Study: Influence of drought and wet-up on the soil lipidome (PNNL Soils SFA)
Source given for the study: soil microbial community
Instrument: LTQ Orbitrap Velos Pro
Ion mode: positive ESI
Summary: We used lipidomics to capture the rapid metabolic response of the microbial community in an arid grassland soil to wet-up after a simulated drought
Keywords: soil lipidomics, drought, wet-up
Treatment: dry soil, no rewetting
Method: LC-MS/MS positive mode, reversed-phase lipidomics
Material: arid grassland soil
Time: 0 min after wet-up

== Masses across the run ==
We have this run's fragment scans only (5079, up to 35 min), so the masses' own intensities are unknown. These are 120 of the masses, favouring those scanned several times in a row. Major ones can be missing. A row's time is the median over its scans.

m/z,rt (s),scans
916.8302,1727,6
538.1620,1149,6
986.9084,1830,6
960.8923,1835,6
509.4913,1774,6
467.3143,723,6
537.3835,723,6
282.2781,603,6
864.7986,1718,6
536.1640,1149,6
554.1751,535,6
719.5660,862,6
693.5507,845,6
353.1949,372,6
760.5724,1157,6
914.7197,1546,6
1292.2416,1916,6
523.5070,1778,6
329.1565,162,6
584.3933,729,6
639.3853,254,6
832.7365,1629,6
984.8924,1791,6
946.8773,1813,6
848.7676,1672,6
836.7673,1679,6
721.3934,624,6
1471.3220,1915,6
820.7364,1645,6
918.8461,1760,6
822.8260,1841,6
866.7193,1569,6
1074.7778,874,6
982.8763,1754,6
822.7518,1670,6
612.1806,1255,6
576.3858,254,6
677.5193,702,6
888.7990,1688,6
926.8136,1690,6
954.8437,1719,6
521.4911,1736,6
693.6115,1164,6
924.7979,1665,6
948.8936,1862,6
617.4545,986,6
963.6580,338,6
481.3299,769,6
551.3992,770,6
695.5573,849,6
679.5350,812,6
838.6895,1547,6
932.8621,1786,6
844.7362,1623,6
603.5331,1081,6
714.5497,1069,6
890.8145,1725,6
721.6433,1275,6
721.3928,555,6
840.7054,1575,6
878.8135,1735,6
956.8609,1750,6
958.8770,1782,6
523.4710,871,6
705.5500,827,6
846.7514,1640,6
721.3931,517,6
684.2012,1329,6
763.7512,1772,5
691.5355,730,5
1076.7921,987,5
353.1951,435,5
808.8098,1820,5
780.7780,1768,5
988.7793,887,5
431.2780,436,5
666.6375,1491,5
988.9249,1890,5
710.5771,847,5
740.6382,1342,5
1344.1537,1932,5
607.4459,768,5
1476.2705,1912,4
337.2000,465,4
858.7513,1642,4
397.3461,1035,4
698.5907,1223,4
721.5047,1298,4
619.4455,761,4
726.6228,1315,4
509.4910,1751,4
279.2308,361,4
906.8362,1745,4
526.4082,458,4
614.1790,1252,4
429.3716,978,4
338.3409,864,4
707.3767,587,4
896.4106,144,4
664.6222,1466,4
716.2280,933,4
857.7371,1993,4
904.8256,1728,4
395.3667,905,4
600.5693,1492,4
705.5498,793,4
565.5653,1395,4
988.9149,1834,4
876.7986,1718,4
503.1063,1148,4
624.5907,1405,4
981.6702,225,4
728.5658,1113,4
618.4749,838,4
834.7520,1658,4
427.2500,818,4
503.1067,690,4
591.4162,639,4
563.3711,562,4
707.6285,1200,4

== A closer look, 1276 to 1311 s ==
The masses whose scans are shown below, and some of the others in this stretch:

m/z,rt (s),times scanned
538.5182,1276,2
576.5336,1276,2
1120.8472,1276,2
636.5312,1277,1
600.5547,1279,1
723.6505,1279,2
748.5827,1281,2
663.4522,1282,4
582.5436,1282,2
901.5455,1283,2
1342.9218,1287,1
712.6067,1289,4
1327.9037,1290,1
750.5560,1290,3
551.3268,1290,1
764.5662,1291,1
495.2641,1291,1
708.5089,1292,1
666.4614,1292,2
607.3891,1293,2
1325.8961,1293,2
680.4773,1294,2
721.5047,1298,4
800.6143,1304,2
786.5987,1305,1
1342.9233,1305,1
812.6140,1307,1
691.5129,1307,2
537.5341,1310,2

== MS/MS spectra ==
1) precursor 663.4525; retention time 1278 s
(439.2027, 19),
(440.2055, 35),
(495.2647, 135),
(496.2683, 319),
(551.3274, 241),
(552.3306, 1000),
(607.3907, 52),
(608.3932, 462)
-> Ion C42H64O4P+, likely [M+H]+ of C42H63O4P; structure open. Much of the strong signal is not assigned to this ion.

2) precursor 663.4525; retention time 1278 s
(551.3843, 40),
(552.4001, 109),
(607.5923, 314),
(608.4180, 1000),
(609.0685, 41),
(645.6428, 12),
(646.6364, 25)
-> Ion formula probably C42H64O4P+. This scan alone may not settle the call.

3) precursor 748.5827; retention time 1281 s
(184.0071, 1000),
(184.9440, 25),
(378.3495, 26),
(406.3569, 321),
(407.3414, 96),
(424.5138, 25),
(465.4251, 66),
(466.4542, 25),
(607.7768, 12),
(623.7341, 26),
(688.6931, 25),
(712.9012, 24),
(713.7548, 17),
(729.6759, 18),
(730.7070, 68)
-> Ion formula C41H83NO8P+; adduct and structure open. Estimated probability 0.98. Likely class: Glycerophospholipids. This scan alone may not settle the call.

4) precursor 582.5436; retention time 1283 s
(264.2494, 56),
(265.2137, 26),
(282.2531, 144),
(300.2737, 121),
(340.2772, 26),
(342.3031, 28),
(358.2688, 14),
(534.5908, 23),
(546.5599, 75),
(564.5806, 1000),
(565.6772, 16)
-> Ion formula probably C36H72NO4+. This scan alone may not settle the call. Much of the strong signal is not assigned to this ion.

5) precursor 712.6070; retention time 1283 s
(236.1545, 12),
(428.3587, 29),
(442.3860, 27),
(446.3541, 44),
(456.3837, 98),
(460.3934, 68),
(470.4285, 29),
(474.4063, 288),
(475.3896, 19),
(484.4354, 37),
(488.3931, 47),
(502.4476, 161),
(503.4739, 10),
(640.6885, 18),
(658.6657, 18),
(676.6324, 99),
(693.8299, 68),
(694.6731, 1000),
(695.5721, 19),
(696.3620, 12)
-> Ion formula C42H82NO7+; adduct and structure open. This scan alone may not settle the call. Much of the strong signal is not assigned to this ion.

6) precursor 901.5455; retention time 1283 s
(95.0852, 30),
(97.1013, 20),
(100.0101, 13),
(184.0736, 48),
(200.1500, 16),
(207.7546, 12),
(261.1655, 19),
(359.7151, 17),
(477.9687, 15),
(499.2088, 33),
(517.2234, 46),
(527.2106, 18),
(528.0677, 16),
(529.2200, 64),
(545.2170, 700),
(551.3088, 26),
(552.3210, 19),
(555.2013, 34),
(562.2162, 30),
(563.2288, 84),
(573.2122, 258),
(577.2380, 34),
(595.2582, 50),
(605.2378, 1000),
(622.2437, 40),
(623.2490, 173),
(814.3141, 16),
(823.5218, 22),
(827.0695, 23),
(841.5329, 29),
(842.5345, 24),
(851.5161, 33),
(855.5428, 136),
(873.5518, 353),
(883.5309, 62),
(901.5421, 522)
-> Ion formula probably C55H73N4O7+. Estimated probability 0.64.
Ranked candidates for C55H72N4O7 [M+H]+:
- 0.43 C=Cc1c(C)c2cc3nc(c4c5[nH]c(cc6nc(cc1[nH]2)C(C=O)=C6CC)c(C)c5C(=O)C4(O)C(=O)OC)C(CCC(=O)OCC=C(C)CCCC(C)CCCC(C)CCCC(C)C)C3C
- 0.57 something else
Fragment ions:
- 901.5421 C55H73N4O7+ precursor
- 873.5518 C54H73N4O6+ (CO lost)
- 855.5428 C54H71N4O5+ (CH2O2 lost)
- 623.2490 C35H35N4O7+
- 605.2378 C35H33N4O6+
- 573.2122 C34H29N4O5+
- 545.2170 C33H29N4O4+

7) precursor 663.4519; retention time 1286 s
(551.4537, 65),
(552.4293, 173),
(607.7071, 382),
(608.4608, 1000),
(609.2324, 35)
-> Ion formula C42H64O4P+; adduct and structure open. This scan alone may not settle the call. Much of the strong signal is not assigned to this ion.

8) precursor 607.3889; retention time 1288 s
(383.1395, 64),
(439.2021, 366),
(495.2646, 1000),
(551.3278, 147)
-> Ion C38H56O4P+, likely [M+H]+ of C38H55O4P; structure open. Estimated probability 0.88. Likely class: Organic phosphoric acids and derivatives.
Ranked candidates for C38H55O4P [M+H]+:
- 0.16 CC(C)(C)c1ccc(OP(=O)(Oc2ccc(C(C)(C)C)cc2C(C)(C)C)Oc2ccc(C(C)(C)C)cc2C(C)(C)C)cc1 (in silico)
- 0.04 (2-tert-butylphenyl) bis(2,4-ditert-butylphenyl) phosphate, CC(C)(C)c1ccc(OP(=O)(Oc2ccccc2C(C)(C)C)Oc2ccc(C(C)(C)C)cc2C(C)(C)C)c(C(C)(C)C)c1
- 0.80 something else
Fragment ions:
- 551.3278 C34H48O4P+ (C4H8 lost)
- 495.2646 C30H40O4P+
- 439.2021 C26H32O4P+
- 383.1395 C22H24O4P+

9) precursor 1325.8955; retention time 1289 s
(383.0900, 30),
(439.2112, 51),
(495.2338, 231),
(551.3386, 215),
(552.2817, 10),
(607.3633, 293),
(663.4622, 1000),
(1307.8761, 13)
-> Ion formula probably C84H127O8P2+. This ion alone may not settle the call. Much of the strong signal is not assigned to this ion.

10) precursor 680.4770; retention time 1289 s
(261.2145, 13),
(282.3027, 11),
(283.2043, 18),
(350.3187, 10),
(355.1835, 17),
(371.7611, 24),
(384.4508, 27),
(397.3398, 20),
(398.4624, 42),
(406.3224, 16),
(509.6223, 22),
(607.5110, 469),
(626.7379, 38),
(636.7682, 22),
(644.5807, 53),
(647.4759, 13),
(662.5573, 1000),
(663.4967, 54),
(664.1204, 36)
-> Ion formula probably C42H67NO4P+. This ion alone may not settle the call. Much of the strong signal is not assigned to this ion.

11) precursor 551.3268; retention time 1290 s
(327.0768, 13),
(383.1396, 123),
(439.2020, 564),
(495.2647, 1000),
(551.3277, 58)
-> Ion C34H48O4P+, likely [M+H]+ of C34H47O4P; structure open. Estimated probability 0.75.
Ranked candidates for C34H47O4P [M+H]+:
- 0.28 bis(2,4-ditert-butylphenyl) phenyl phosphate, CC(C)(C)c1ccc(OP(=O)(Oc2ccccc2)Oc2ccc(C(C)(C)C)cc2C(C)(C)C)c(C(C)(C)C)c1
- 0.03 CC(C)(C)c1ccc(OP(=O)(Oc2ccc(C(C)(C)C)cc2)Oc2ccc(C(C)(C)C)cc2C(C)(C)C)cc1 (in silico)
- 0.69 something else
Fragment ions:
- 551.3277 C34H48O4P+ precursor
- 495.2647 C30H40O4P+ (C4H8 lost)
- 439.2020 C26H32O4P+
- 383.1396 C22H24O4P+

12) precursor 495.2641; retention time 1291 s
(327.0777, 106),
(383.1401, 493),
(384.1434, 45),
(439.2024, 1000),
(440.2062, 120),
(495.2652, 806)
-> Ion formula C30H40O4P+; adduct and structure open. Estimated probability 1.00. Likely class: Organic phosphoric acids and derivatives. Possibly formed in the source.
Fragment ions:
- 495.2652 C30H40O4P+ precursor
- 439.2024 C26H32O4P+ (C4H8 lost)
- 383.1401 C22H24O4P+
- 327.0777 C18H16O4P+

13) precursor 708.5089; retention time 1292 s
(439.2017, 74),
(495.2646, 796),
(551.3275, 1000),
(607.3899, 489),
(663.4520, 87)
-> Ranked ion formulas (unconfirmed): C44H71NO4P+ 0.17. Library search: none.

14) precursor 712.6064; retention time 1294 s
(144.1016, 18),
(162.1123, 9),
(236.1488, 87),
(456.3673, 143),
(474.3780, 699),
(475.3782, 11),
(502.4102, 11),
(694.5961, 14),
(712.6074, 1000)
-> Level 3: DGTS 32:0 | C42H81NO7 | [M+H]+.
Fragment ions:
- 712.6074 C42H82NO7+ precursor
- 474.3780 C26H52NO6+
- 456.3673 C26H50NO5+
- 236.1488 C10H22NO5+

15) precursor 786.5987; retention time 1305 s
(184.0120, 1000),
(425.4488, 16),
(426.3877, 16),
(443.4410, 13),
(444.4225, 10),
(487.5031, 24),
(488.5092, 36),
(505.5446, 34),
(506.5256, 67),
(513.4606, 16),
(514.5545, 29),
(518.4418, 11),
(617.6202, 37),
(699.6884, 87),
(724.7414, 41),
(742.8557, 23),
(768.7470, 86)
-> Ion formula probably C44H85NO8P+. Estimated probability 0.70. Likely class: Glycerophospholipids.

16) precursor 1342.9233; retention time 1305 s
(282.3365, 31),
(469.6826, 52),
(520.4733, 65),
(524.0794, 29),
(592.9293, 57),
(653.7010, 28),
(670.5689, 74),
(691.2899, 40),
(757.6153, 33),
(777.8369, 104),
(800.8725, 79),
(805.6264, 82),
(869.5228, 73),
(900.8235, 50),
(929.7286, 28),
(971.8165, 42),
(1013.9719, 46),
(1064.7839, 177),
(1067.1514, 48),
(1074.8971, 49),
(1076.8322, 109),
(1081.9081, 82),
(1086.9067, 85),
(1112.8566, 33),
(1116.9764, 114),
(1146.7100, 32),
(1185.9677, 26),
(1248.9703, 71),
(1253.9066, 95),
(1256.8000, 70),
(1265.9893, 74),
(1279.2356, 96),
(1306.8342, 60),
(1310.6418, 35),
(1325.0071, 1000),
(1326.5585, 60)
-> Ion formula C84H130NO8P2+; adduct and structure open. This ion alone may not settle the call. Much of the strong signal is not assigned to this ion.

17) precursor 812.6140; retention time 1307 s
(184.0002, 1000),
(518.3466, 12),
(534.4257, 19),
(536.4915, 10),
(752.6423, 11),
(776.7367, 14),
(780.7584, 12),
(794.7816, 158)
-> Likely the lipid PC 38:3 (C46H86NO8P, [M+H]+). Estimated probability 0.76.
Fragment ions:
- 184.0002 C3H7NO6P+

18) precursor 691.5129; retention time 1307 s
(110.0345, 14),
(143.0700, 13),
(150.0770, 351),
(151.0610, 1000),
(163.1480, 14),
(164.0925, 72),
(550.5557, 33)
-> Fragments with one fitting formula: 164.0925 C7H10N5+, 151.0610 C6H7N4O+, 150.0770 C6H8N5+. Formula: undetermined. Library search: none.

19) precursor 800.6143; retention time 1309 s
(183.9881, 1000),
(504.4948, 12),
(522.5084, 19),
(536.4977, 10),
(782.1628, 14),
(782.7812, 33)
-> Ion formula probably C45H87NO8P+. This scan alone may not settle the call.

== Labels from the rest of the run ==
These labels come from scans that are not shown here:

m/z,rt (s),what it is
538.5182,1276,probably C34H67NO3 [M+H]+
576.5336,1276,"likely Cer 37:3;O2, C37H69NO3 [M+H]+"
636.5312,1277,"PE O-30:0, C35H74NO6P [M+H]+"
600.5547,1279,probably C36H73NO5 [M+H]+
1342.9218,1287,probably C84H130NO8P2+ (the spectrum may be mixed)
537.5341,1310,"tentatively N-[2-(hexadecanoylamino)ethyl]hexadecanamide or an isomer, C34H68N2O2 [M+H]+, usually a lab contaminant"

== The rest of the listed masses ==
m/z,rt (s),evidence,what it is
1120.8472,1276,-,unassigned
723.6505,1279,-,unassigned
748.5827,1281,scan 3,probably C41H83NO8P+
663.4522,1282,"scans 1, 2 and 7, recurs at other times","probably C42H63O4P [M+H]+ (the spectrum may be mixed) (perhaps background, or a peak's tail)"
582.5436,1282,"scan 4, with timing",probably [M+H-H2O]+ of the molecule that gives 600.5547 (C36H73NO5)
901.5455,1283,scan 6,tentatively C55H73N4O7+
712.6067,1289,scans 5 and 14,"DGTS 32:0, C42H81NO7 [M+H]+"
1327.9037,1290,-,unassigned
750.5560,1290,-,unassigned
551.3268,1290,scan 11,probably C34H47O4P [M+H]+
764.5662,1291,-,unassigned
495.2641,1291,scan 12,C30H40O4P+
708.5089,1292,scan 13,unassigned
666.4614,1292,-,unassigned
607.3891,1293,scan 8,probably C38H55O4P [M+H]+
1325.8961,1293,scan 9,tentatively C84H127O8P2+ (the spectrum may be mixed)
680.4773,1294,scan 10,tentatively C42H67NO4P+ (the spectrum may be mixed)
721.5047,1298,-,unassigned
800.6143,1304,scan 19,tentatively C45H87NO8P+
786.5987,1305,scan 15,tentatively C44H85NO8P+
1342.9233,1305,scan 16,probably C84H130NO8P2+ (the spectrum may be mixed)
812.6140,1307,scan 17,"likely PC 38:3, C46H86NO8P [M+H]+"
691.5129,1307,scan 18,unassigned

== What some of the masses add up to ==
- At 1279 s, 2 masses probably come from one molecule, C36H73NO5: 600.5547 [M+H]+ and 582.5436 [M+H-H2O]+.